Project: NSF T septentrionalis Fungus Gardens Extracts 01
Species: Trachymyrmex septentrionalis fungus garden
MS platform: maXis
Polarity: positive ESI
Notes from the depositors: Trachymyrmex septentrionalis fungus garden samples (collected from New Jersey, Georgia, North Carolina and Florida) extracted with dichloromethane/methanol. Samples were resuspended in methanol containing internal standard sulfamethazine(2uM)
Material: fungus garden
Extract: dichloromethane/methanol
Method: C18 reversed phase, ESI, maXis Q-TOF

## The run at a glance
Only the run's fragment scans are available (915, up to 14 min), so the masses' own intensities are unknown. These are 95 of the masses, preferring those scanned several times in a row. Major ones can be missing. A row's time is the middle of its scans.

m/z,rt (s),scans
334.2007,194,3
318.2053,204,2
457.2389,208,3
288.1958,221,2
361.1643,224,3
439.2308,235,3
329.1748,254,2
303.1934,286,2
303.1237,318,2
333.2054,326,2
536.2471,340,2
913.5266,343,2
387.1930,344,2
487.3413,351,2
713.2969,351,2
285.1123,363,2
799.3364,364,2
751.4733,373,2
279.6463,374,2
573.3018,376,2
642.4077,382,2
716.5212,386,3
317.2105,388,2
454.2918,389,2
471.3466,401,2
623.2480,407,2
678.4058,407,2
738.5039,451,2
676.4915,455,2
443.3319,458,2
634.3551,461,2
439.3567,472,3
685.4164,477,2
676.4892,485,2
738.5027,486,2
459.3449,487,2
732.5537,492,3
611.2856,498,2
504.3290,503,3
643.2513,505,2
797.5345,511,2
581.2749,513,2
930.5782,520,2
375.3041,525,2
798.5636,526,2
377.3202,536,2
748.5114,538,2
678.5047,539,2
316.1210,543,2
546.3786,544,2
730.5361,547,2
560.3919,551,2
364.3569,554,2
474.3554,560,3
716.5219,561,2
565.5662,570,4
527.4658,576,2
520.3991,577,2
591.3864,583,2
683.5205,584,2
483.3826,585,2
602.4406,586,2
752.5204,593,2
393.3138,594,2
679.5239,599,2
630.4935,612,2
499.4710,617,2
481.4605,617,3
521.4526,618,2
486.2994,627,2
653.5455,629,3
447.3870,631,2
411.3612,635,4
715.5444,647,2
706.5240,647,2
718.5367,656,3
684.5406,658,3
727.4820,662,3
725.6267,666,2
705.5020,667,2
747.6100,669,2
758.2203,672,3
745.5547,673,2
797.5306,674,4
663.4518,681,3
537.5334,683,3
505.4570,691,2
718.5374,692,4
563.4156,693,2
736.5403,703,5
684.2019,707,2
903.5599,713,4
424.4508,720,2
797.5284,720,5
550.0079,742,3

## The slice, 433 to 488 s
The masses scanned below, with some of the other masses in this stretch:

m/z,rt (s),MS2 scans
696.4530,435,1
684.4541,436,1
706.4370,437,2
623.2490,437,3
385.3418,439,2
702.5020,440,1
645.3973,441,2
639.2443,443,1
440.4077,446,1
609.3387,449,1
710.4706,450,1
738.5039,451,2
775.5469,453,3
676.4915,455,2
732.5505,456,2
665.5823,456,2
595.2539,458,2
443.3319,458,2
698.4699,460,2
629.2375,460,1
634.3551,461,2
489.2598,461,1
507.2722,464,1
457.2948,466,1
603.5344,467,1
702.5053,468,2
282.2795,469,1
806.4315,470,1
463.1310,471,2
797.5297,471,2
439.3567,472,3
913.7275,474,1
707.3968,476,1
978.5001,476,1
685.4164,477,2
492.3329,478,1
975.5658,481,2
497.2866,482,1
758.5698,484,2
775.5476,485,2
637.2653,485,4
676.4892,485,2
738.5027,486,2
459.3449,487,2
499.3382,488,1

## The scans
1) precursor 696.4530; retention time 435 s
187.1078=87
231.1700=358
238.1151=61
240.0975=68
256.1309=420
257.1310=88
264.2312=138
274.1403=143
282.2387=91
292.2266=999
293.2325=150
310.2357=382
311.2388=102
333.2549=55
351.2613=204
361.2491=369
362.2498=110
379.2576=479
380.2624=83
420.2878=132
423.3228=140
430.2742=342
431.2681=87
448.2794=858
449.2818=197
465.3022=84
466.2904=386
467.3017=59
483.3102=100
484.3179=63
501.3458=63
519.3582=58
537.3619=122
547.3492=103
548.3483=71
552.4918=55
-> [M+H]+ of C35H61N5O9; a weak lead is Stephensiolide J, CCCCCCCCC=CCCCC(=O)NC1C(=O)NC(CO)C(=O)NC(CO)C(=O)NC(C(C)C)C(=O)NC(C(C)CC)C(=O)OC1C or something close to it. (p = 0.50). Class: Peptidomimetics.
Structure candidates for C35H61N5O9 [M+H]+, most likely first:
Stephensiolide J, CCCCCCCCC=CCCCC(=O)NC1C(=O)NC(CO)C(=O)NC(CO)C(=O)NC(C(C)C)C(=O)NC(C(C)CC)C(=O)OC1C 0.16
not listed 0.84
Assigned peaks:
548.3483 = C33H46N3O4+
547.3492 = C29H47N4O6+
519.3582 = C33H47N2O3+
501.3458 = C33H45N2O2+
467.3017 = C26H43O7+
466.2904 = C24H40N3O6+
448.2794 = C24H38N3O5+
430.2742 = C17H40N3O9+
423.3228 = C24H43N2O4+
420.2878 = C25H40O5+•
361.2491 = C21H33N2O3+
333.2549 = C20H33N2O2+
310.2357 = C16H30N4O2+•
292.2266 = C18H30NO2+
274.1403 = C11H20N3O5+
264.2312 = C17H30NO+
257.1310 = C20H17+
240.0975 = C10H14N3O4+
238.1151 = C6H16N5O5+
231.1700 = C11H23N2O3+
187.1078 = C8H15N2O3+

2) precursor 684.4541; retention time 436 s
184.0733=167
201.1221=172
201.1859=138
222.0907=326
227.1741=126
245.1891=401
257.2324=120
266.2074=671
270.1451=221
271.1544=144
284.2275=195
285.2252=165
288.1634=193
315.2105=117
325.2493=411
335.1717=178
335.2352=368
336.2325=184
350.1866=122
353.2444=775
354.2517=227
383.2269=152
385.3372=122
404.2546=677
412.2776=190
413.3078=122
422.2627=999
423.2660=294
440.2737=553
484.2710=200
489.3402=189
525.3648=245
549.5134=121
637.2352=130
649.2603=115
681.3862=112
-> Tentative composition C34H62N5O9+. (p = 0.57).
Structure candidates for C34H61N5O9 [M+H]+, most likely first:
Stephensiolide K, CCCCCCCCCCCC(=O)NC1C(=O)NC(CO)C(=O)NC(CO)C(=O)NC(C(C)CC)C(=O)NC(C(C)CC)C(=O)OC1C 0.37
not listed 0.63
Assigned peaks:
525.3648 = C27H49N4O6+
440.2737 = C22H38N3O6+
422.2627 = C22H36N3O5+
404.2546 = C22H34N3O4+
354.2517 = C19H34N2O4+•
353.2444 = C19H33N2O4+
350.1866 = C21H24N3O2+
336.2325 = C23H30NO+
335.1717 = C16H23N4O4+
325.2493 = C18H33N2O3+
315.2105 = C24H27+
270.1451 = C12H20N3O4+
266.2074 = C11H28N3O4+
257.2324 = C13H29N4O+
245.1891 = C17H25O+
222.0907 = C15H12NO+

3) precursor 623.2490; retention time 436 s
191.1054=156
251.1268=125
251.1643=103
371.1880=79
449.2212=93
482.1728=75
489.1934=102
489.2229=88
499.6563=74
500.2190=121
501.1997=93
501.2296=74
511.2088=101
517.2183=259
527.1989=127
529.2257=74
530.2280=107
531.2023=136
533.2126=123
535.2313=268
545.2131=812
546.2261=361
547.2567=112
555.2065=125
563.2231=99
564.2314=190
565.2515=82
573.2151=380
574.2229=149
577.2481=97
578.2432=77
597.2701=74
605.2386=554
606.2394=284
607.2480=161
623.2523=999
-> C35H35N4O7+; most likely C35H34N4O7 as [M+H]+. No structure assigned. (p = 0.91). Class: Tetrapyrroles and derivatives.
Assigned peaks:
623.2523 = precursor
605.2386 = C35H33N4O6+ (H2O lost)
574.2229 = C34H30N4O5+•
573.2151 = C34H29N4O5+
545.2131 = C30H31N3O7+•
533.2126 = C29H31N3O7+•
531.2023 = C32H27N4O4+ (C3H8O3 lost)
530.2280 = C30H32N3O6+ (C5H3NO lost)
517.2183 = C29H31N3O6+•
501.1997 = C29H29N2O6+
449.2212 = C30H29N2O2+
251.1643 = C15H23O3+
251.1268 = C14H19O4+
191.1054 = C10H13N3O+•

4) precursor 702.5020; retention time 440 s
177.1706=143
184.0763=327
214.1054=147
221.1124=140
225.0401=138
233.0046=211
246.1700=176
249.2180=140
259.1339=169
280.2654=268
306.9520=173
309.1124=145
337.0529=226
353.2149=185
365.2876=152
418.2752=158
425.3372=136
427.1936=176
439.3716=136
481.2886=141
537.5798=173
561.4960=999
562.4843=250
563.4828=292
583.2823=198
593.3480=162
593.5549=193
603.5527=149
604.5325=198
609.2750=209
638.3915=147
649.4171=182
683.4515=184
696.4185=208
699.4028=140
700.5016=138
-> Tentative composition C38H73NO8P+. This scan alone may not settle the call.

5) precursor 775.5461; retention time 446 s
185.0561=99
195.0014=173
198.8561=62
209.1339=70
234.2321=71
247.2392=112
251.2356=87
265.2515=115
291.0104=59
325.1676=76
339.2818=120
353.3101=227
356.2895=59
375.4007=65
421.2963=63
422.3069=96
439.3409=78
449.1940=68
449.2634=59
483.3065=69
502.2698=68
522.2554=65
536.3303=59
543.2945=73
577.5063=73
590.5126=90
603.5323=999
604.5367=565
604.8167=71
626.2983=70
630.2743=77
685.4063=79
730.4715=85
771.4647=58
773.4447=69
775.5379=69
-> Tentative composition C42H80O10P+.
Assigned peaks:
603.5323 = C39H71O4+
483.3065 = C23H48O8P+
449.1940 = C20H34O9P+
439.3409 = C26H47O5+
421.2963 = C25H41O5+
265.2515 = C18H33O+
251.2356 = C17H31O+

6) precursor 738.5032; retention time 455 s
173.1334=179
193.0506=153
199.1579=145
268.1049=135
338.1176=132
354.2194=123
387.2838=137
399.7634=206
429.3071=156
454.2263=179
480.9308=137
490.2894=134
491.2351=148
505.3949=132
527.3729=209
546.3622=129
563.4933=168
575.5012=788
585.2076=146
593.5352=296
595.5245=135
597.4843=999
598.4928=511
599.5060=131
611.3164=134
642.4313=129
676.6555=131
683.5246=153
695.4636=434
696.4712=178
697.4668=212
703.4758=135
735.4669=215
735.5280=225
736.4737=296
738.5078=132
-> Probably PE 34:2, C39H74NO8P, as [M+Na]+. Another ion of the same compound would help confirm this. (p = 0.71).
Assigned peaks:
738.5078 = precursor
695.4636 = C37H69NaO8P+ (C2H5N lost)
597.4843 = C37H66NaO4+
595.5245 = C35H72NaO5+
490.2894 = C22H46NNaO7P+

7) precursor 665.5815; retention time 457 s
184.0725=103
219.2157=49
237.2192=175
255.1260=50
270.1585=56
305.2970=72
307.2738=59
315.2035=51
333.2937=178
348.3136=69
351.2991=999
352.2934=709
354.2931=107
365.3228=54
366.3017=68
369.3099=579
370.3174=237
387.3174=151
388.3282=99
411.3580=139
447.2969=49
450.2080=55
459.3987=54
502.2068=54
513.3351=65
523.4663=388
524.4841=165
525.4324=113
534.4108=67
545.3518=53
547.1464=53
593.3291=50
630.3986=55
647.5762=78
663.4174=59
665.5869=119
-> C40H77N2O5+; most likely C40H76N2O5 as [M+H]+. No structure assigned. (p = 0.90). Class: Carboxylic acids and derivatives. This scan alone may not settle the call.
Structure candidates for C40H76N2O5 [M+H]+, most likely first:
CCCCCCCCCCCCCC(CC(=O)NC(CCCN)C(=O)O)OC(=O)CCCCCCCCCC1CC1CCCCCC 0.19
CCCCCCCCCC=CCCCCCCCC(=O)OC(CCCCCCCC)CCCCCCC(=O)NC(CCCN)C(=O)O 0.16
not listed 0.65
Assigned peaks:
665.5869 = precursor
411.3580 = C24H47N2O3+
369.3099 = C21H41N2O3+
366.3017 = C22H40NO3+
354.2931 = C25H38O+•
351.2991 = C21H39N2O2+
307.2738 = C19H35N2O+

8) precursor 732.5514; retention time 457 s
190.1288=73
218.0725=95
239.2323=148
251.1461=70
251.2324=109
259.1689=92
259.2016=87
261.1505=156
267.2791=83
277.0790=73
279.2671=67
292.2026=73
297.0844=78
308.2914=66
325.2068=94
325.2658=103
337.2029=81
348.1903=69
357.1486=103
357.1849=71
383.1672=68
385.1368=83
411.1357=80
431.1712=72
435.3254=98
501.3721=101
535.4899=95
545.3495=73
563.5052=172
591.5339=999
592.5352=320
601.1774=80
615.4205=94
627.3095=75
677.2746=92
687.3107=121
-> [M+H]+ of PE 35:1, C40H78NO8P (rule-based lipid annotation). Only the total of carbons and double bonds is known.
Assigned peaks:
591.5339 = C38H71O4+
501.3721 = C28H54O5P+
292.2026 = C14H31NO3P+
279.2671 = C19H35O+
261.1505 = C19H19N+•
259.1689 = C17H23O2+

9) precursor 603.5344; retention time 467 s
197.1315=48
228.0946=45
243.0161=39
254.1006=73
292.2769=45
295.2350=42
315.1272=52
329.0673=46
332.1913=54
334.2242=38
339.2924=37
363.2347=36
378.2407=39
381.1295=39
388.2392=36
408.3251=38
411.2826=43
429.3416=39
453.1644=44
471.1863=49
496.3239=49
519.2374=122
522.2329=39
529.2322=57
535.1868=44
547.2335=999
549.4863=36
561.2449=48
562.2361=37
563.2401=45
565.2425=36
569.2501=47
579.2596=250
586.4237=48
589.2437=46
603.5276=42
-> Tentative composition C39H71O4+. Some main peaks are unassigned, so the spectrum may be mixed.

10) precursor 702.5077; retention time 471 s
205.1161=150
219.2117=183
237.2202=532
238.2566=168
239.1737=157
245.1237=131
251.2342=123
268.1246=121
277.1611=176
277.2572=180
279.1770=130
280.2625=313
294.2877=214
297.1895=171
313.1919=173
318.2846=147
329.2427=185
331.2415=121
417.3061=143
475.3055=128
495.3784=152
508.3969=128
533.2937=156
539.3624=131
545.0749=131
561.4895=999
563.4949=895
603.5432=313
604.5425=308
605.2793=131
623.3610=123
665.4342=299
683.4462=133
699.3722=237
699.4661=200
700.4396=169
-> Fragments are those of a phosphatidylethanolamine. Mass fits PE 33:2, C38H72NO8P, as [M+H]+.
Assigned peaks:
561.4895 = C36H65O4+
495.3784 = C26H56O6P+
331.2415 = C25H31+
313.1919 = C17H30O3P+
280.2625 = C18H34NO+
237.2202 = C16H29O+

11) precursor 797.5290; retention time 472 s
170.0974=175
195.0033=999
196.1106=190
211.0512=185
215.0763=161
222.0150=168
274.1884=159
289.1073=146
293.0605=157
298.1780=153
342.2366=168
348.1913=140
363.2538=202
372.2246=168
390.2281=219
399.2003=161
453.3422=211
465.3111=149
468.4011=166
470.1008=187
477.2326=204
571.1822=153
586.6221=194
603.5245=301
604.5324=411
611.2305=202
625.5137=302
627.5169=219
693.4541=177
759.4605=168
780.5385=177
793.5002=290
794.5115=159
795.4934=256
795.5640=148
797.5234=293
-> Tentative composition C42H79NaO10P+.

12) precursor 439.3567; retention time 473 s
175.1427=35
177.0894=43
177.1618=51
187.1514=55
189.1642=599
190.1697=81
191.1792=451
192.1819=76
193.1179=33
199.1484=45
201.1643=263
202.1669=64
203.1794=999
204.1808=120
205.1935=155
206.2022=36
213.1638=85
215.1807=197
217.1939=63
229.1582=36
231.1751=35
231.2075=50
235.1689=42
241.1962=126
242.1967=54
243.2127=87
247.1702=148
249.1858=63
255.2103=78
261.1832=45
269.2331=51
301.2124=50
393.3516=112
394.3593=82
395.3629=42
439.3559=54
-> The ion is C30H47O2+. (p = 1.00). Class: Prenol lipids.
Assigned peaks:
439.3559 = precursor
393.3516 = C29H45+ (CH2O2 lost)
255.2103 = C19H27+
249.1858 = C16H25O2+
247.1702 = C16H23O2+
235.1689 = C15H23O2+
217.1939 = C16H25+
213.1638 = C16H21+
203.1794 = C15H23+
201.1643 = C15H21+
199.1484 = C15H19+
191.1792 = C14H23+
189.1642 = C14H21+

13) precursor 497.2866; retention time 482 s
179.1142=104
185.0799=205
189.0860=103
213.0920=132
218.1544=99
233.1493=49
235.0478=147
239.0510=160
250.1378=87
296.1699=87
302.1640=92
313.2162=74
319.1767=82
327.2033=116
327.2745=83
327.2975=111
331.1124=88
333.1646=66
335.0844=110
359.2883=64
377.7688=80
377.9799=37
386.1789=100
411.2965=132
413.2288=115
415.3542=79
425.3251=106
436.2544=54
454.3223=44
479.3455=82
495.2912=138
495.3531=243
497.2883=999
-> Tentative composition C28H42NaO6+. Another ion of the same compound would help confirm this.

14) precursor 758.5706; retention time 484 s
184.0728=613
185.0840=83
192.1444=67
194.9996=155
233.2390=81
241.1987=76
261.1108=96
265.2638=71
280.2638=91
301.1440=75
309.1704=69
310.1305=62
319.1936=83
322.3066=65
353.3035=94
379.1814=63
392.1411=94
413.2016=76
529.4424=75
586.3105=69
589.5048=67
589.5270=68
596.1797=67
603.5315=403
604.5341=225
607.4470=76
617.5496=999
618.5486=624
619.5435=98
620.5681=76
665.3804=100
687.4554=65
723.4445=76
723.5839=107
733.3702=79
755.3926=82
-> Tentative composition C42H81NO8P+. (p = 0.89). Class: Glycerophospholipids.
Assigned peaks:
619.5435 = C36H76O5P+
617.5496 = C40H73O4+
603.5315 = C39H71O4+
353.3035 = C22H41O3+
309.1704 = C17H25O5+
301.1440 = C18H21O4+
280.2638 = C18H34NO+
184.0728 = C5H15NO4P+

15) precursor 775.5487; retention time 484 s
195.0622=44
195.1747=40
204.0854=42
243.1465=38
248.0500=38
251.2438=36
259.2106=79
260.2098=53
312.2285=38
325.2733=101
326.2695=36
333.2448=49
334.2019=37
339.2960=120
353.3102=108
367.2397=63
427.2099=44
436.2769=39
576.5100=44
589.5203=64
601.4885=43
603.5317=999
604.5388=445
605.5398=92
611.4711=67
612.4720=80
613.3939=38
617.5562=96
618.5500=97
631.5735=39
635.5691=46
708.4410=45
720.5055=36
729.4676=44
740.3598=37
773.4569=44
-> Tentative composition C42H80O10P+.
Assigned peaks:
603.5317 = C39H71O4+
589.5203 = C38H69O4+
427.2099 = C18H36O9P+
367.2397 = C21H36O3P+
325.2733 = C20H37O3+
195.1747 = C13H23O+

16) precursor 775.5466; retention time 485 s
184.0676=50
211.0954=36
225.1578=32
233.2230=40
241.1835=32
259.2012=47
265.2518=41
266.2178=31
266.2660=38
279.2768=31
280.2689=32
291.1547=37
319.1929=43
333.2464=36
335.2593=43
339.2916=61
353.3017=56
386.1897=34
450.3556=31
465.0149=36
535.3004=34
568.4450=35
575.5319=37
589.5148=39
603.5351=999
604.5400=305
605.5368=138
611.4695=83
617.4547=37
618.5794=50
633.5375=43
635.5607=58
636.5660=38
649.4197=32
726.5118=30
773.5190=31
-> C42H80O10P+; most likely C42H79O10P as [M+H]+. No structure assigned. (p = 0.99). Class: Glycerophospholipids.
Assigned peaks:
635.5607 = C40H75O5+
633.5375 = C40H74O3P+
603.5351 = C39H71O4+
335.2593 = C21H35O3+
265.2518 = C18H33O+

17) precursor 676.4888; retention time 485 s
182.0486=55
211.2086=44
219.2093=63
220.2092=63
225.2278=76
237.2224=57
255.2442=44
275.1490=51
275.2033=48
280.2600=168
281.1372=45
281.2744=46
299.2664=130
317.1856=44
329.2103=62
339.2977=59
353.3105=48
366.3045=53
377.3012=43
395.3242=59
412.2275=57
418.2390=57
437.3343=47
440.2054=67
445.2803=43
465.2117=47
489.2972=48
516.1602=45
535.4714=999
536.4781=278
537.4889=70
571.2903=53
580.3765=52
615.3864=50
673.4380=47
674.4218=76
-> phosphatidylethanolamine; PE 31:1; C36H70NO8P; [M+H]+.
Assigned peaks:
537.4889 = C34H65O4+
536.4781 = C30H67NO4P+
535.4714 = C34H63O4+
489.2972 = C25H46O7P+
329.2103 = C21H29O3+
281.1372 = C15H21O5+

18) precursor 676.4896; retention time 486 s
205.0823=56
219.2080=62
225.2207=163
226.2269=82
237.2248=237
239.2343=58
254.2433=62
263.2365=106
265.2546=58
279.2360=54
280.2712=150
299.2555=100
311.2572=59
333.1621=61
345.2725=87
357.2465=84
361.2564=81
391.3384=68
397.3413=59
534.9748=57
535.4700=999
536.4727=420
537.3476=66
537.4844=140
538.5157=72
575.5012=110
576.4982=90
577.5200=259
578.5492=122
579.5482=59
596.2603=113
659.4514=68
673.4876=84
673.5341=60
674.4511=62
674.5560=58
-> PE 31:1, C36H70NO8P, [M+H]+; phosphatidylethanolamine by its class-specific fragments.
Assigned peaks:
576.4982 = C36H66NO4+
535.4700 = C34H63O4+
311.2572 = C19H35O3+
263.2365 = C18H31O+
225.2207 = C15H29O+

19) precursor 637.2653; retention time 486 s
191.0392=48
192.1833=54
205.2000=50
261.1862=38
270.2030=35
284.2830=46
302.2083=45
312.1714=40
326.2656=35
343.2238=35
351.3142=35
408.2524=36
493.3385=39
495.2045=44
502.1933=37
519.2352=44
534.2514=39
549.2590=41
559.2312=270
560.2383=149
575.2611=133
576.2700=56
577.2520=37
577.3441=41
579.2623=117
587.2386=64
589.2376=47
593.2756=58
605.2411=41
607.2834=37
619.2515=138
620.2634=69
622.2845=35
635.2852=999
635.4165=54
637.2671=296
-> Tentative composition C36H37N4O7+.

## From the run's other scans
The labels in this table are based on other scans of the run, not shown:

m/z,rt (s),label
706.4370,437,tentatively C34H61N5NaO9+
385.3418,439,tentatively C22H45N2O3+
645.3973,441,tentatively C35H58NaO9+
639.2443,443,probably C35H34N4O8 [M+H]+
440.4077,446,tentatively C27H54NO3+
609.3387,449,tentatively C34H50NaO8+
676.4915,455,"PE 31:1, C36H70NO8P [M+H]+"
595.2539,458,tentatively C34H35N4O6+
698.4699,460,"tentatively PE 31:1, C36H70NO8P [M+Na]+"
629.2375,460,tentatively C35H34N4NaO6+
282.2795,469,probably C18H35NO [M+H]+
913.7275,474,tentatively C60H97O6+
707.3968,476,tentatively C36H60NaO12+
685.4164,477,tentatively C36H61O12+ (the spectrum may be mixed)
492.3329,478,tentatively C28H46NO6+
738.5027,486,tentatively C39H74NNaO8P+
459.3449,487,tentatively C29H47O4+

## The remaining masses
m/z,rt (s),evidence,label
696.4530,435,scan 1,"tentatively Stephensiolide J or an isomer, C35H61N5O9 [M+H]+"
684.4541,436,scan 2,tentatively C34H62N5O9+
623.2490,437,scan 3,probably C35H34N4O7 [M+H]+
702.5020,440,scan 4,tentatively C38H73NO8P+
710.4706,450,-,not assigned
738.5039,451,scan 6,"likely PE 34:2, C39H74NO8P [M+Na]+"
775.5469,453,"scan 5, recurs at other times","tentatively C42H80O10P+ (perhaps background, or a peak's tail)"
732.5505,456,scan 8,"PE 35:1, C40H78NO8P [M+H]+"
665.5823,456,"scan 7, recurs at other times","probably C40H76N2O5 [M+H]+ (perhaps background, or a peak's tail)"
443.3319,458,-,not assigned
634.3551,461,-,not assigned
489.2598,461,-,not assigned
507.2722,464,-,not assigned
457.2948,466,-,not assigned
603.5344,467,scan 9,tentatively C39H71O4+ (the spectrum may be mixed)
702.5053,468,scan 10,"PE 33:2, C38H72NO8P [M+H]+"
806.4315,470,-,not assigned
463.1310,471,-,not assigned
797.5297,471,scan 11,tentatively C42H79NaO10P+
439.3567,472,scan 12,C30H47O2+
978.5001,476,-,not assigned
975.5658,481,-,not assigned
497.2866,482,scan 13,tentatively C28H42NaO6+
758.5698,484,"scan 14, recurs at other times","tentatively C42H81NO8P+ (perhaps background, or a peak's tail)"
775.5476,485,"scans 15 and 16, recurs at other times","probably C42H79O10P [M+H]+ (perhaps background, or a peak's tail)"
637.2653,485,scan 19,tentatively C36H37N4O7+
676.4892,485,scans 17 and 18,"PE 31:1, C36H70NO8P [M+H]+"
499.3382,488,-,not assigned